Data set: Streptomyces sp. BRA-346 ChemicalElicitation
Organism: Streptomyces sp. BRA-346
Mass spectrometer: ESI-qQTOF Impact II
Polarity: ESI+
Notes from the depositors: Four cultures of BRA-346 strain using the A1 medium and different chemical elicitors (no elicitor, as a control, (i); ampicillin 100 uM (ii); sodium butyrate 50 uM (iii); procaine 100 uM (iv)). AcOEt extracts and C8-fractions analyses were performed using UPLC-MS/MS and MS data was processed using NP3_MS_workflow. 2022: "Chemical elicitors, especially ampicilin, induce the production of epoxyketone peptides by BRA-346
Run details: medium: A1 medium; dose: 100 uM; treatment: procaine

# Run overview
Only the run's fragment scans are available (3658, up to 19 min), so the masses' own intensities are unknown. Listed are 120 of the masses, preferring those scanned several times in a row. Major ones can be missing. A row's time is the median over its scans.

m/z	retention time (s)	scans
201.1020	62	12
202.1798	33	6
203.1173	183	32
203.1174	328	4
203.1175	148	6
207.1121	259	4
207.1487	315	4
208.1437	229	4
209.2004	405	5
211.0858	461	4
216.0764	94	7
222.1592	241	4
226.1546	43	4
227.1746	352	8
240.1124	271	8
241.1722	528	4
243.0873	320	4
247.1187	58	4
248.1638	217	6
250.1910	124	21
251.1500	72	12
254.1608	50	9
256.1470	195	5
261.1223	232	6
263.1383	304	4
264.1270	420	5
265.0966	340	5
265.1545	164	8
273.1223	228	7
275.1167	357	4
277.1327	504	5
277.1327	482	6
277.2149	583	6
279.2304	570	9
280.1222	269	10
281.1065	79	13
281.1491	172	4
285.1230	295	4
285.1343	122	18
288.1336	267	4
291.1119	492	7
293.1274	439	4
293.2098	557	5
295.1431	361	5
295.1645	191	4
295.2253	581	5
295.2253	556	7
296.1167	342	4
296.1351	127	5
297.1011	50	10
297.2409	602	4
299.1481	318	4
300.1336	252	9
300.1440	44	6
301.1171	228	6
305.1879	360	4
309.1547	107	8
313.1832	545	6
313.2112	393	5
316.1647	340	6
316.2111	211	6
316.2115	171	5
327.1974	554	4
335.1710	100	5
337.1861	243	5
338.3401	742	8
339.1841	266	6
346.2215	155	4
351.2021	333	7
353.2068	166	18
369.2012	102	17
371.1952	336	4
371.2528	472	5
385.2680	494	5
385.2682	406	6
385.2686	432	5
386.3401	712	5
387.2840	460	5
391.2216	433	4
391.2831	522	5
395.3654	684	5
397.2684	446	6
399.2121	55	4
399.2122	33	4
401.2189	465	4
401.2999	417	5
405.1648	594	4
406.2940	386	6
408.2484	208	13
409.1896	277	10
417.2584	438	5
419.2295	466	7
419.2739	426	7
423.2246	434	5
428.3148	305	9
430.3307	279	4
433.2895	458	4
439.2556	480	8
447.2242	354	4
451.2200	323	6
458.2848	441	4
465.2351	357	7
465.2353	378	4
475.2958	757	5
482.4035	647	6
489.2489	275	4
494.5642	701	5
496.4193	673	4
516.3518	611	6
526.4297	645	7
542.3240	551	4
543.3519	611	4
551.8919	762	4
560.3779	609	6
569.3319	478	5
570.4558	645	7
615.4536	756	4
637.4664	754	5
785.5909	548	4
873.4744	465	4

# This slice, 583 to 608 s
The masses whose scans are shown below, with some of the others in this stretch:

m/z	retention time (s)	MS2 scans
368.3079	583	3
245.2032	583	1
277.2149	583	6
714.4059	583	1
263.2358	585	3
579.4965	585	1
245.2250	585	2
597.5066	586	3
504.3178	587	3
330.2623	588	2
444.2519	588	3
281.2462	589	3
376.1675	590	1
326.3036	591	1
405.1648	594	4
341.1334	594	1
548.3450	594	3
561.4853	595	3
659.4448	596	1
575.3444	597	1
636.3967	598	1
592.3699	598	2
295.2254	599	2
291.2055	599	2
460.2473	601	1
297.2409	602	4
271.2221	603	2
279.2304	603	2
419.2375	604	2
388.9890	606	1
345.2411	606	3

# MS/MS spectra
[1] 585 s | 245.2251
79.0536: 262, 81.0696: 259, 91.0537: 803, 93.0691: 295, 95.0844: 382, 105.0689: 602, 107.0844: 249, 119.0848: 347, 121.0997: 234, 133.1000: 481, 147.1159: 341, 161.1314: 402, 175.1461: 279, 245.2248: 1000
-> Ion formula C18H29+; adduct and structure open. (p = 1.00).
Annotated peaks: m/z 79.0536 C6H7+ | m/z 81.0696 C6H9+ | m/z 91.0537 C7H7+ | m/z 93.0691 C7H9+ | m/z 95.0844 C7H11+ | m/z 105.0689 C8H9+ | m/z 107.0844 C8H11+ | m/z 119.0848 C9H11+ | m/z 121.0997 C9H13+ | m/z 133.1000 C10H13+ | m/z 147.1159 C11H15+ (loss of C7H14) | m/z 161.1314 C12H17+ (loss of C6H12) | m/z 245.2248 C18H29+ precursor

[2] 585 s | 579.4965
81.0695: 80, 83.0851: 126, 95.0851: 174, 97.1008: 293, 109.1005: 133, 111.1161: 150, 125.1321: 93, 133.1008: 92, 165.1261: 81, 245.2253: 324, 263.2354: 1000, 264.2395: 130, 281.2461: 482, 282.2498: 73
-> Ion formula C36H67O5+; adduct and structure open. (p = 0.92). Likely class: Fatty Acyls.
Annotated peaks: m/z 81.0695 C6H9+ | m/z 83.0851 C6H11+ | m/z 95.0851 C7H11+ | m/z 97.1008 C7H13+ | m/z 109.1005 C8H13+ | m/z 111.1161 C8H15+ | m/z 125.1321 C9H17+ | m/z 133.1008 C10H13+ | m/z 165.1261 C11H17O+ | m/z 245.2253 C18H29+ | m/z 263.2354 C18H31O+ | m/z 281.2461 C18H33O2+

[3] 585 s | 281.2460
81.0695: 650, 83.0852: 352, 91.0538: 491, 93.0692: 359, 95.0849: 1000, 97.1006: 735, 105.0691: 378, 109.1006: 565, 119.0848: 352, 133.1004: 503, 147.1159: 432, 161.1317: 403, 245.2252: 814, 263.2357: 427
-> Ion formula C18H33O2+; adduct and structure open. (p = 1.00). Likely class: Fatty Acyls.
Annotated peaks: m/z 81.0695 C6H9+ | m/z 83.0852 C6H11+ | m/z 91.0538 C7H7+ | m/z 93.0692 C7H9+ | m/z 95.0849 C7H11+ | m/z 97.1006 C7H13+ | m/z 105.0691 C8H9+ | m/z 109.1006 C8H13+ | m/z 119.0848 C9H11+ | m/z 133.1004 C10H13+ | m/z 147.1159 C11H15+ | m/z 245.2252 C18H29+ (loss of 2 H2O) | m/z 263.2357 C18H31O+ (loss of H2O)

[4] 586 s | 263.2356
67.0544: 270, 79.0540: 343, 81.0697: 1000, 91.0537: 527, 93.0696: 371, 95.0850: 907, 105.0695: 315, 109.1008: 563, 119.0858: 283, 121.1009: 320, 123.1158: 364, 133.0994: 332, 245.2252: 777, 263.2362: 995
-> Ion formula C18H31O+; adduct and structure open. (p = 1.00). Likely class: Fatty Acyls. Possibly formed in the source.
Annotated peaks: m/z 67.0544 C5H7+ | m/z 79.0540 C6H7+ | m/z 81.0697 C6H9+ | m/z 91.0537 C7H7+ | m/z 93.0696 C7H9+ | m/z 95.0850 C7H11+ | m/z 105.0695 C8H9+ | m/z 109.1008 C8H13+ | m/z 119.0858 C9H11+ | m/z 121.1009 C9H13+ | m/z 123.1158 C9H15+ | m/z 245.2252 C18H29+ (loss of H2O) | m/z 263.2362 C18H31O+ precursor

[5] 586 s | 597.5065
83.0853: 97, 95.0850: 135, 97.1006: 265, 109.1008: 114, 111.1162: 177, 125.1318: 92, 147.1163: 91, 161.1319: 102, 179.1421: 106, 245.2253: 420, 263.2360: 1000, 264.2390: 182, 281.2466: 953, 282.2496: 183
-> Ion formula C36H69O6+; adduct and structure open. (p = 0.99). Likely class: Fatty Acyls.
Annotated peaks: m/z 83.0853 C6H11+ | m/z 95.0850 C7H11+ | m/z 97.1006 C7H13+ | m/z 109.1008 C8H13+ | m/z 111.1162 C8H15+ | m/z 125.1318 C9H17+ | m/z 147.1163 C11H15+ | m/z 161.1319 C12H17+ | m/z 179.1421 C12H19O+ | m/z 245.2253 C18H29+ | m/z 263.2360 C18H31O+ | m/z 281.2466 C18H33O2+

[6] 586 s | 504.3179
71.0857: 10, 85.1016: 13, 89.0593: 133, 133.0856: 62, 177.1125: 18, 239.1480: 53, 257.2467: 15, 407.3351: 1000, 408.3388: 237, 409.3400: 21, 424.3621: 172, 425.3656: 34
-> [M+NH4]+ of C22H46O9S; a weak lead is C12-alkyl-5-ethoxy-sulfate, CCCCCCCCCCCCOCCOCCOCCOCCOCCOS(=O)(=O)O or something close to it. (p = 0.62).
Annotated peaks: m/z 89.0593 C4H9O2+ | m/z 133.0856 C6H13O3+ | m/z 239.1480 C10H23O6+ | m/z 407.3351 C22H47O6+ (loss of H3NO3S)

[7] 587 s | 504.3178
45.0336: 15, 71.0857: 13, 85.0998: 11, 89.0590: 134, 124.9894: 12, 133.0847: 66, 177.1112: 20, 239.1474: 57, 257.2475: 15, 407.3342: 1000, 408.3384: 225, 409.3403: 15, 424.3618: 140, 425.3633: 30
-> [M+NH4]+ of C22H46O9S; a weak lead is C12-alkyl-5-ethoxy-sulfate, CCCCCCCCCCCCOCCOCCOCCOCCOCCOS(=O)(=O)O or something close to it. A better scan would help confirm this. (p = 0.57).
Annotated peaks: m/z 89.0590 C4H9O2+ | m/z 133.0847 C6H13O3+ | m/z 407.3342 C22H47O6+ (loss of H3NO3S)

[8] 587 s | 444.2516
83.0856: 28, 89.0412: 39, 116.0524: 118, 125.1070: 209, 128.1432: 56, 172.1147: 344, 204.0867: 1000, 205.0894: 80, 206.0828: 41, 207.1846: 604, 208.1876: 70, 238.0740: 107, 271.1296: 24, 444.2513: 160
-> Low-mass fragments fit 128.1432 C8H18N+, 125.1070 C7H13N2+. Candidate ion formulas, none certain: C21H38N3O5S+, score 0.27.

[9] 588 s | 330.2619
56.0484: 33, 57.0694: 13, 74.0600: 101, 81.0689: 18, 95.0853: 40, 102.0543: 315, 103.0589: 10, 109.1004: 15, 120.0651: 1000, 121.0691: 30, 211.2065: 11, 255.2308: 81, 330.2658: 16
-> C18H36NO4+; most likely C18H35NO4 as [M+H]+. No structure assigned. (p = 0.99). Likely class: Carboxylic acids and derivatives.
Possible structures for C18H35NO4 [M+H]+ (probability): 2-[2-hydroxyethyl(tetradecanoyl)amino]acetic acid, CCCCCCCCCCCCCC(=O)N(CCO)CC(=O)O 0.43 | Thr-C14:0, CCCCCCCCCCCCCC(=O)NC(C(=O)O)C(C)O 0.05 | something else 0.52
Annotated peaks: m/z 74.0600 C3H8NO+ | m/z 95.0853 C7H11+ | m/z 102.0543 C4H8NO2+ | m/z 120.0651 C4H10NO3+ | m/z 255.2308 C16H31O2+ (loss of C2H5NO2) | m/z 330.2658 C18H36NO4+ precursor

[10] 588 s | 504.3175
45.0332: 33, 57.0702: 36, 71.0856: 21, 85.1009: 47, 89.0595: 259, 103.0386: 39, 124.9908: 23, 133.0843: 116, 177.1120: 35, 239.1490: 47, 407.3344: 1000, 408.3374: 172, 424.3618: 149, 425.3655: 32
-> [M+NH4]+ of C22H46O9S; probably C12-alkyl-5-ethoxy-sulfate, CCCCCCCCCCCCOCCOCCOCCOCCOCCOS(=O)(=O)O or a near isomer. (p = 0.70). Likely class: Organic sulfuric acids and derivatives.
Annotated peaks: m/z 85.1009 C6H13+ | m/z 89.0595 C4H9O2+ | m/z 133.0843 C6H13O3+ | m/z 239.1490 C10H23O6+ | m/z 407.3344 C22H47O6+ (loss of H3NO3S)

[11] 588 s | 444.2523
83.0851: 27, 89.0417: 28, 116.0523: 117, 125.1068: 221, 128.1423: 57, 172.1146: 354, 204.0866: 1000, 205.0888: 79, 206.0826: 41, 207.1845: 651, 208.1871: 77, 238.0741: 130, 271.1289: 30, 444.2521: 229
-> Low-mass fragments fit 128.1423 C8H18N+, 125.1068 C7H13N2+.

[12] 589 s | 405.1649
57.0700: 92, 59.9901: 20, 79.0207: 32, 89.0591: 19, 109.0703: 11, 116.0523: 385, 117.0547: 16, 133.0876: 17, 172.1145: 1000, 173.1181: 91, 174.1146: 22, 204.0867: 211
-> Low-mass fragments fit 57.0700 C4H9+. Candidate ion formulas, none certain: C21H29N2O2S2+, score 0.30.

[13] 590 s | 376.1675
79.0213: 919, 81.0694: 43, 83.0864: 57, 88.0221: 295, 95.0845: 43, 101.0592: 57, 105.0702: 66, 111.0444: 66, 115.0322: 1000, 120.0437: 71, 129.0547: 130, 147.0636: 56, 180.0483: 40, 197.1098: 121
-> Low-mass fragments fit 129.0547 C6H9O3+, 111.0444 C6H7O2+, 105.0702 C8H9+, 83.0864 C6H11+. Candidate ion formulas, none certain: C19H26N3O3S+, score 0.39.

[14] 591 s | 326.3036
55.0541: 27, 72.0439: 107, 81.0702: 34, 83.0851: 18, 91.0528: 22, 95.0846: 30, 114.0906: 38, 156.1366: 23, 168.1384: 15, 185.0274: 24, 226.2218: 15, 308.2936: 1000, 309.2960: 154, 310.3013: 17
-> Tentatively the lipid FA 18:1;O amide of dimethylamine (C20H39NO2, [M+H]+). (p = 0.60).
Annotated peaks: m/z 72.0439 C3H6NO+ | m/z 308.2936 C20H38NO+ (loss of H2O)

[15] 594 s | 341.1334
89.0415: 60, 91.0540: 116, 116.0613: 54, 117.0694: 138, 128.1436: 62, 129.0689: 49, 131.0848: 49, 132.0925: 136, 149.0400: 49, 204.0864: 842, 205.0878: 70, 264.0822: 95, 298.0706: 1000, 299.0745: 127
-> Low-mass fragments fit 128.1436 C8H18N+, 117.0694 C9H9+, 91.0540 C7H7+.

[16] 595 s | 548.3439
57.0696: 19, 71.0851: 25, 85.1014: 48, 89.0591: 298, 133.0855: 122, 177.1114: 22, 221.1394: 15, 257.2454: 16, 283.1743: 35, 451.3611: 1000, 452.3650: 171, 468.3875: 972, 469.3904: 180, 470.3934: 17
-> [M+NH4]+ of C24H50O10S; a weak lead is CCCCCCCCCCCCOCCOCCOCCOCCOCCOCCOS(=O)(=O)O or something close to it. (p = 0.63). Likely class: Organic sulfuric acids and derivatives.
Annotated peaks: m/z 85.1014 C6H13+ | m/z 89.0591 C4H9O2+ | m/z 133.0855 C6H13O3+ | m/z 451.3611 C24H51O7+ (loss of H3NO3S)

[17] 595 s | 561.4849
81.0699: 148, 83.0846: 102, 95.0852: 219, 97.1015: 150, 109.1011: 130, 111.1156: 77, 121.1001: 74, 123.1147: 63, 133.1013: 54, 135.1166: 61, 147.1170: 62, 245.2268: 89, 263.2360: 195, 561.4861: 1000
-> Ion formula C36H65O4+; adduct and structure open. (p = 1.00).
Annotated peaks: m/z 81.0699 C6H9+ | m/z 83.0846 C6H11+ | m/z 95.0852 C7H11+ | m/z 97.1015 C7H13+ | m/z 109.1011 C8H13+ | m/z 111.1156 C8H15+ | m/z 121.1001 C9H13+ | m/z 133.1013 C10H13+ | m/z 135.1166 C10H15+ | m/z 147.1170 C11H15+ | m/z 245.2268 C18H29+ | m/z 263.2360 C18H31O+ | m/z 561.4861 C36H65O4+ precursor

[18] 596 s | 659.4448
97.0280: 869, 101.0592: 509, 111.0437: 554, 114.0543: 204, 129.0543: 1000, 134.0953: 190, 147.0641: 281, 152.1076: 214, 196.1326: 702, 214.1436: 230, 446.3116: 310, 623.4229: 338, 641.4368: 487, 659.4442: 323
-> Precursor loses H2O to 641.4368, 2 H2O to 623.4229. Low-mass fragments fit 152.1076 C9H14NO+, 114.0543 C5H8NO2+. Candidate ion formulas, none certain: C34H63N2O10+, score 0.37.

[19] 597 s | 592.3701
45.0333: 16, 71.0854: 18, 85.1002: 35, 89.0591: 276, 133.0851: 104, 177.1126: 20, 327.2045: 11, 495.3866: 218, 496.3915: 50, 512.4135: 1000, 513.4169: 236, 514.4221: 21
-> Tentative composition C26H58NO11S+. Another ion of the same compound would help confirm this.

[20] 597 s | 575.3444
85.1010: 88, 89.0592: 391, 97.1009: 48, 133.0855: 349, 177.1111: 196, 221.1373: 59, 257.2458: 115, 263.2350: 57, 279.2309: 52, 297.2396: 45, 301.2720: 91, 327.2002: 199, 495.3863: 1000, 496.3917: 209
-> [M+H]+ of C26H54O11S; probably CCCCCCCCCCCCOCCOCCOCCOCCOCCOCCOCCOS(=O)(=O)O or a near isomer. (p = 0.71).
Annotated peaks: m/z 85.1010 C6H13+ | m/z 89.0592 C4H9O2+ | m/z 97.1009 C7H13+ | m/z 133.0855 C6H13O3+ | m/z 177.1111 C8H17O4+ | m/z 221.1373 C10H21O5+ | m/z 257.2458 C16H33O2+ | m/z 263.2350 C18H31O+ | m/z 279.2309 C18H31O2+ | m/z 297.2396 C18H33O3+ | m/z 301.2720 C18H37O3+ | m/z 327.2002 C14H31O8+ | m/z 495.3863 C26H55O8+ (loss of SO3)

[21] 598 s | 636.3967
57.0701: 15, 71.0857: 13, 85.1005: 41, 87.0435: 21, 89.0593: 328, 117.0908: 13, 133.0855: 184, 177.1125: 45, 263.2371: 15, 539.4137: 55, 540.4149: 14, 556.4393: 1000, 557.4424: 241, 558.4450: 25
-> Tentative composition C28H62NO12S+.

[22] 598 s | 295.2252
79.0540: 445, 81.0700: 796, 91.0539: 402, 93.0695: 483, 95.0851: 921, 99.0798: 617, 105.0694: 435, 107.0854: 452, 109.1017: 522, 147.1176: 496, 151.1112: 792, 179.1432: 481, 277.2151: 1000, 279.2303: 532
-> Ion formula C18H31O3+; adduct and structure open. (p = 1.00). Likely class: Fatty Acyls. Possibly formed in the source.
Annotated peaks: m/z 79.0540 C6H7+ | m/z 81.0700 C6H9+ | m/z 91.0539 C7H7+ | m/z 93.0695 C7H9+ | m/z 95.0851 C7H11+ | m/z 99.0798 C6H11O+ | m/z 105.0694 C8H9+ | m/z 107.0854 C8H11+ | m/z 109.1017 C8H13+ | m/z 151.1112 C10H15O+ | m/z 179.1432 C12H19O+ | m/z 277.2151 C18H29O2+ (loss of H2O)

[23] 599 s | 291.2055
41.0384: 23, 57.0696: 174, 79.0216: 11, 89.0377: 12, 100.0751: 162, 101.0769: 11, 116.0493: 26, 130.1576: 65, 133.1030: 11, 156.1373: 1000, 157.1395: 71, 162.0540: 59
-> C17H27N2O2+; most likely C17H26N2O2 as [M+H]+. No structure assigned. (p = 0.81).
Annotated peaks: m/z 57.0696 C4H9+ | m/z 100.0751 C5H10NO+ | m/z 130.1576 C8H20N+ | m/z 156.1373 C9H18NO+ | m/z 162.0540 C9H8NO2+

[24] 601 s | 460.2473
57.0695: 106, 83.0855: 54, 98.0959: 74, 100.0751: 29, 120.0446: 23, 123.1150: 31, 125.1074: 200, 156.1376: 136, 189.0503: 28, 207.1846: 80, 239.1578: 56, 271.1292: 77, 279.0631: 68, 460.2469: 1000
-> Low-mass fragments fit 125.1074 C7H13N2+, 98.0959 C6H12N+, 83.0855 C6H11+, 57.0695 C4H9+.

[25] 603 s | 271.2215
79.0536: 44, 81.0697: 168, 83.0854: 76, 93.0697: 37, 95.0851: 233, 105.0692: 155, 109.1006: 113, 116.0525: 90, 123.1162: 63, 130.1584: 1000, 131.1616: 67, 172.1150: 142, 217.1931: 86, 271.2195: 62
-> C15H31N2S+; most likely C15H30N2S as [M+H]+. No structure assigned. A better scan would help confirm this. (p = 0.85).
Possible structures for C15H30N2S [M+H]+ (probability): 1,1-dibutyl-3-cyclohexylthiourea, CCCCN(CCCC)C(=S)NC1CCCCC1 0.29 | 3-cyclohexyl-1,1-bis(2-methylpropyl)thiourea, CC(C)CN(CC(C)C)C(=S)NC1CCCCC1 0.12 | something else 0.59
Annotated peaks: m/z 79.0536 C6H7+ | m/z 81.0697 C6H9+ | m/z 83.0854 C6H11+ | m/z 95.0851 C7H11+ | m/z 105.0692 C8H9+ | m/z 109.1006 C8H13+ | m/z 116.0525 C5H10NS+ | m/z 123.1162 C9H15+ | m/z 130.1584 C8H20N+ | m/z 172.1150 C9H18NS+ (loss of C6H13N) | m/z 271.2195 C15H31N2S+ precursor

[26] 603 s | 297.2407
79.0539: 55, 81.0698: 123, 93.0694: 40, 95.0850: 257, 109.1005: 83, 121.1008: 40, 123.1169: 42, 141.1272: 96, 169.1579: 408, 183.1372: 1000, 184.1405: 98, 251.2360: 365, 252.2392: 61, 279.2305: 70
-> Ion formula C18H33O3+; adduct and structure open. (p = 0.99).
Annotated peaks: m/z 79.0539 C6H7+ | m/z 81.0698 C6H9+ | m/z 93.0694 C7H9+ | m/z 95.0850 C7H11+ | m/z 109.1005 C8H13+ | m/z 121.1008 C9H13+ | m/z 123.1169 C9H15+ | m/z 141.1272 C9H17O+ | m/z 169.1579 C11H21O+ | m/z 183.1372 C11H19O2+ | m/z 251.2360 C17H31O+ (loss of CH2O2) | m/z 279.2305 C18H31O2+ (loss of H2O)

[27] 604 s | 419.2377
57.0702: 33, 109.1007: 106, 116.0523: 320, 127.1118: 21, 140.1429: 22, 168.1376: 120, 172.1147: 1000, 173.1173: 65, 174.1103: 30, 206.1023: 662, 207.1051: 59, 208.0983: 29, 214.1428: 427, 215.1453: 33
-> Low-mass fragments fit 109.1007 C8H13+. Candidate ion formulas, none certain: C20H39N2O3S2+, score 0.09.

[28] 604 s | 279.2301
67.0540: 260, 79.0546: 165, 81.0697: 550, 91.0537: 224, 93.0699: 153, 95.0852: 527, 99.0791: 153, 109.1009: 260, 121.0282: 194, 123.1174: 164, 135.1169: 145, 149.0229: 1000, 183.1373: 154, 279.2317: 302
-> Ion formula C18H31O2+; adduct and structure open. (p = 1.00). Likely class: Fatty Acyls.
Annotated peaks: m/z 67.0540 C5H7+ | m/z 79.0546 C6H7+ | m/z 81.0697 C6H9+ | m/z 91.0537 C7H7+ | m/z 93.0699 C7H9+ | m/z 95.0852 C7H11+ | m/z 99.0791 C6H11O+ | m/z 109.1009 C8H13+ | m/z 123.1174 C9H15+ | m/z 135.1169 C10H15+ | m/z 183.1373 C11H19O2+ (loss of C7H12) | m/z 279.2317 C18H31O2+ precursor

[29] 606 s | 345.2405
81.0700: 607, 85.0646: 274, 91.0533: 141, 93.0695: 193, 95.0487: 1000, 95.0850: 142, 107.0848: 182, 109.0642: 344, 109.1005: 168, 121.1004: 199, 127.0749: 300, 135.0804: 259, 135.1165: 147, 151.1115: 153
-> Ion formula C22H33O3+; adduct and structure open. (p = 0.99).
Annotated peaks: m/z 81.0700 C6H9+ | m/z 85.0646 C5H9O+ | m/z 91.0533 C7H7+ | m/z 93.0695 C7H9+ | m/z 95.0487 C6H7O+ | m/z 95.0850 C7H11+ | m/z 107.0848 C8H11+ | m/z 109.0642 C7H9O+ | m/z 109.1005 C8H13+ | m/z 121.1004 C9H13+ | m/z 127.0749 C7H11O2+ | m/z 135.0804 C9H11O+ | m/z 135.1165 C10H15+ | m/z 151.1115 C10H15O+

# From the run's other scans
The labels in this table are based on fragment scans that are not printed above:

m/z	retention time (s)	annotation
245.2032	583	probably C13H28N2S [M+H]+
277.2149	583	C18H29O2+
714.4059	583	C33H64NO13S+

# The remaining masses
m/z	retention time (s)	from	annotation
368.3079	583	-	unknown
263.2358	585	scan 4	C18H31O+
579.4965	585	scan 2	C36H67O5+
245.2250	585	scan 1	C18H29+
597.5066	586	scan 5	C36H69O6+
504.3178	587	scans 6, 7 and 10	likely C12-alkyl-5-ethoxy-sulfate or an isomer, C22H46O9S [M+NH4]+, usually a lab contaminant
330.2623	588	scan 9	probably C18H35NO4 [M+H]+
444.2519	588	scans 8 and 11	unknown
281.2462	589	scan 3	C18H33O2+
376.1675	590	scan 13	unknown
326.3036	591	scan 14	tentatively FA 18:1;O amide of dimethylamine, C20H39NO2 [M+H]+
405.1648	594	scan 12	unknown
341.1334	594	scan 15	unknown
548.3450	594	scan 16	tentatively CCCCCCCCCCCCOCCOCCOCCOCCOCCOCCOS(=O)(=O)O or an isomer, C24H50O10S [M+NH4]+, usually a lab contaminant
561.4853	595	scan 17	C36H65O4+
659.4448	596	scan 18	unknown
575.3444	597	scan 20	likely CCCCCCCCCCCCOCCOCCOCCOCCOCCOCCOCCOS(=O)(=O)O or an isomer, C26H54O11S [M+H]+, usually a lab contaminant
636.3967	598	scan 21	tentatively C28H62NO12S+, in a PEG-type series, so probably a contaminant
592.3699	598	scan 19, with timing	probably [M+NH4]+ of the molecule that gives 575.3444 (likely CCCCCCCCCCCCOCCOCCOCCOCCOCCOCCOCCOS(=O)(=O)O or an isomer), usually a lab contaminant
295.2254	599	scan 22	C18H31O3+
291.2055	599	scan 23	probably C17H26N2O2 [M+H]+
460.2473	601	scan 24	unknown
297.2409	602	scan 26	C18H33O3+
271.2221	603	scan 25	probably C15H30N2S [M+H]+
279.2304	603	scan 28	C18H31O2+
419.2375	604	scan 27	unknown
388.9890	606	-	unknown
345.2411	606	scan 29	C22H33O3+

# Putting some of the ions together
- At 597 s, 2 masses probably come from one molecule, likely CCCCCCCCCCCCOCCOCCOCCOCCOCCOCCOCCOS(=O)(=O)O or an isomer (C26H54O11S), usually a lab contaminant: 575.3444 [M+H]+ and 592.3699 [M+NH4]+.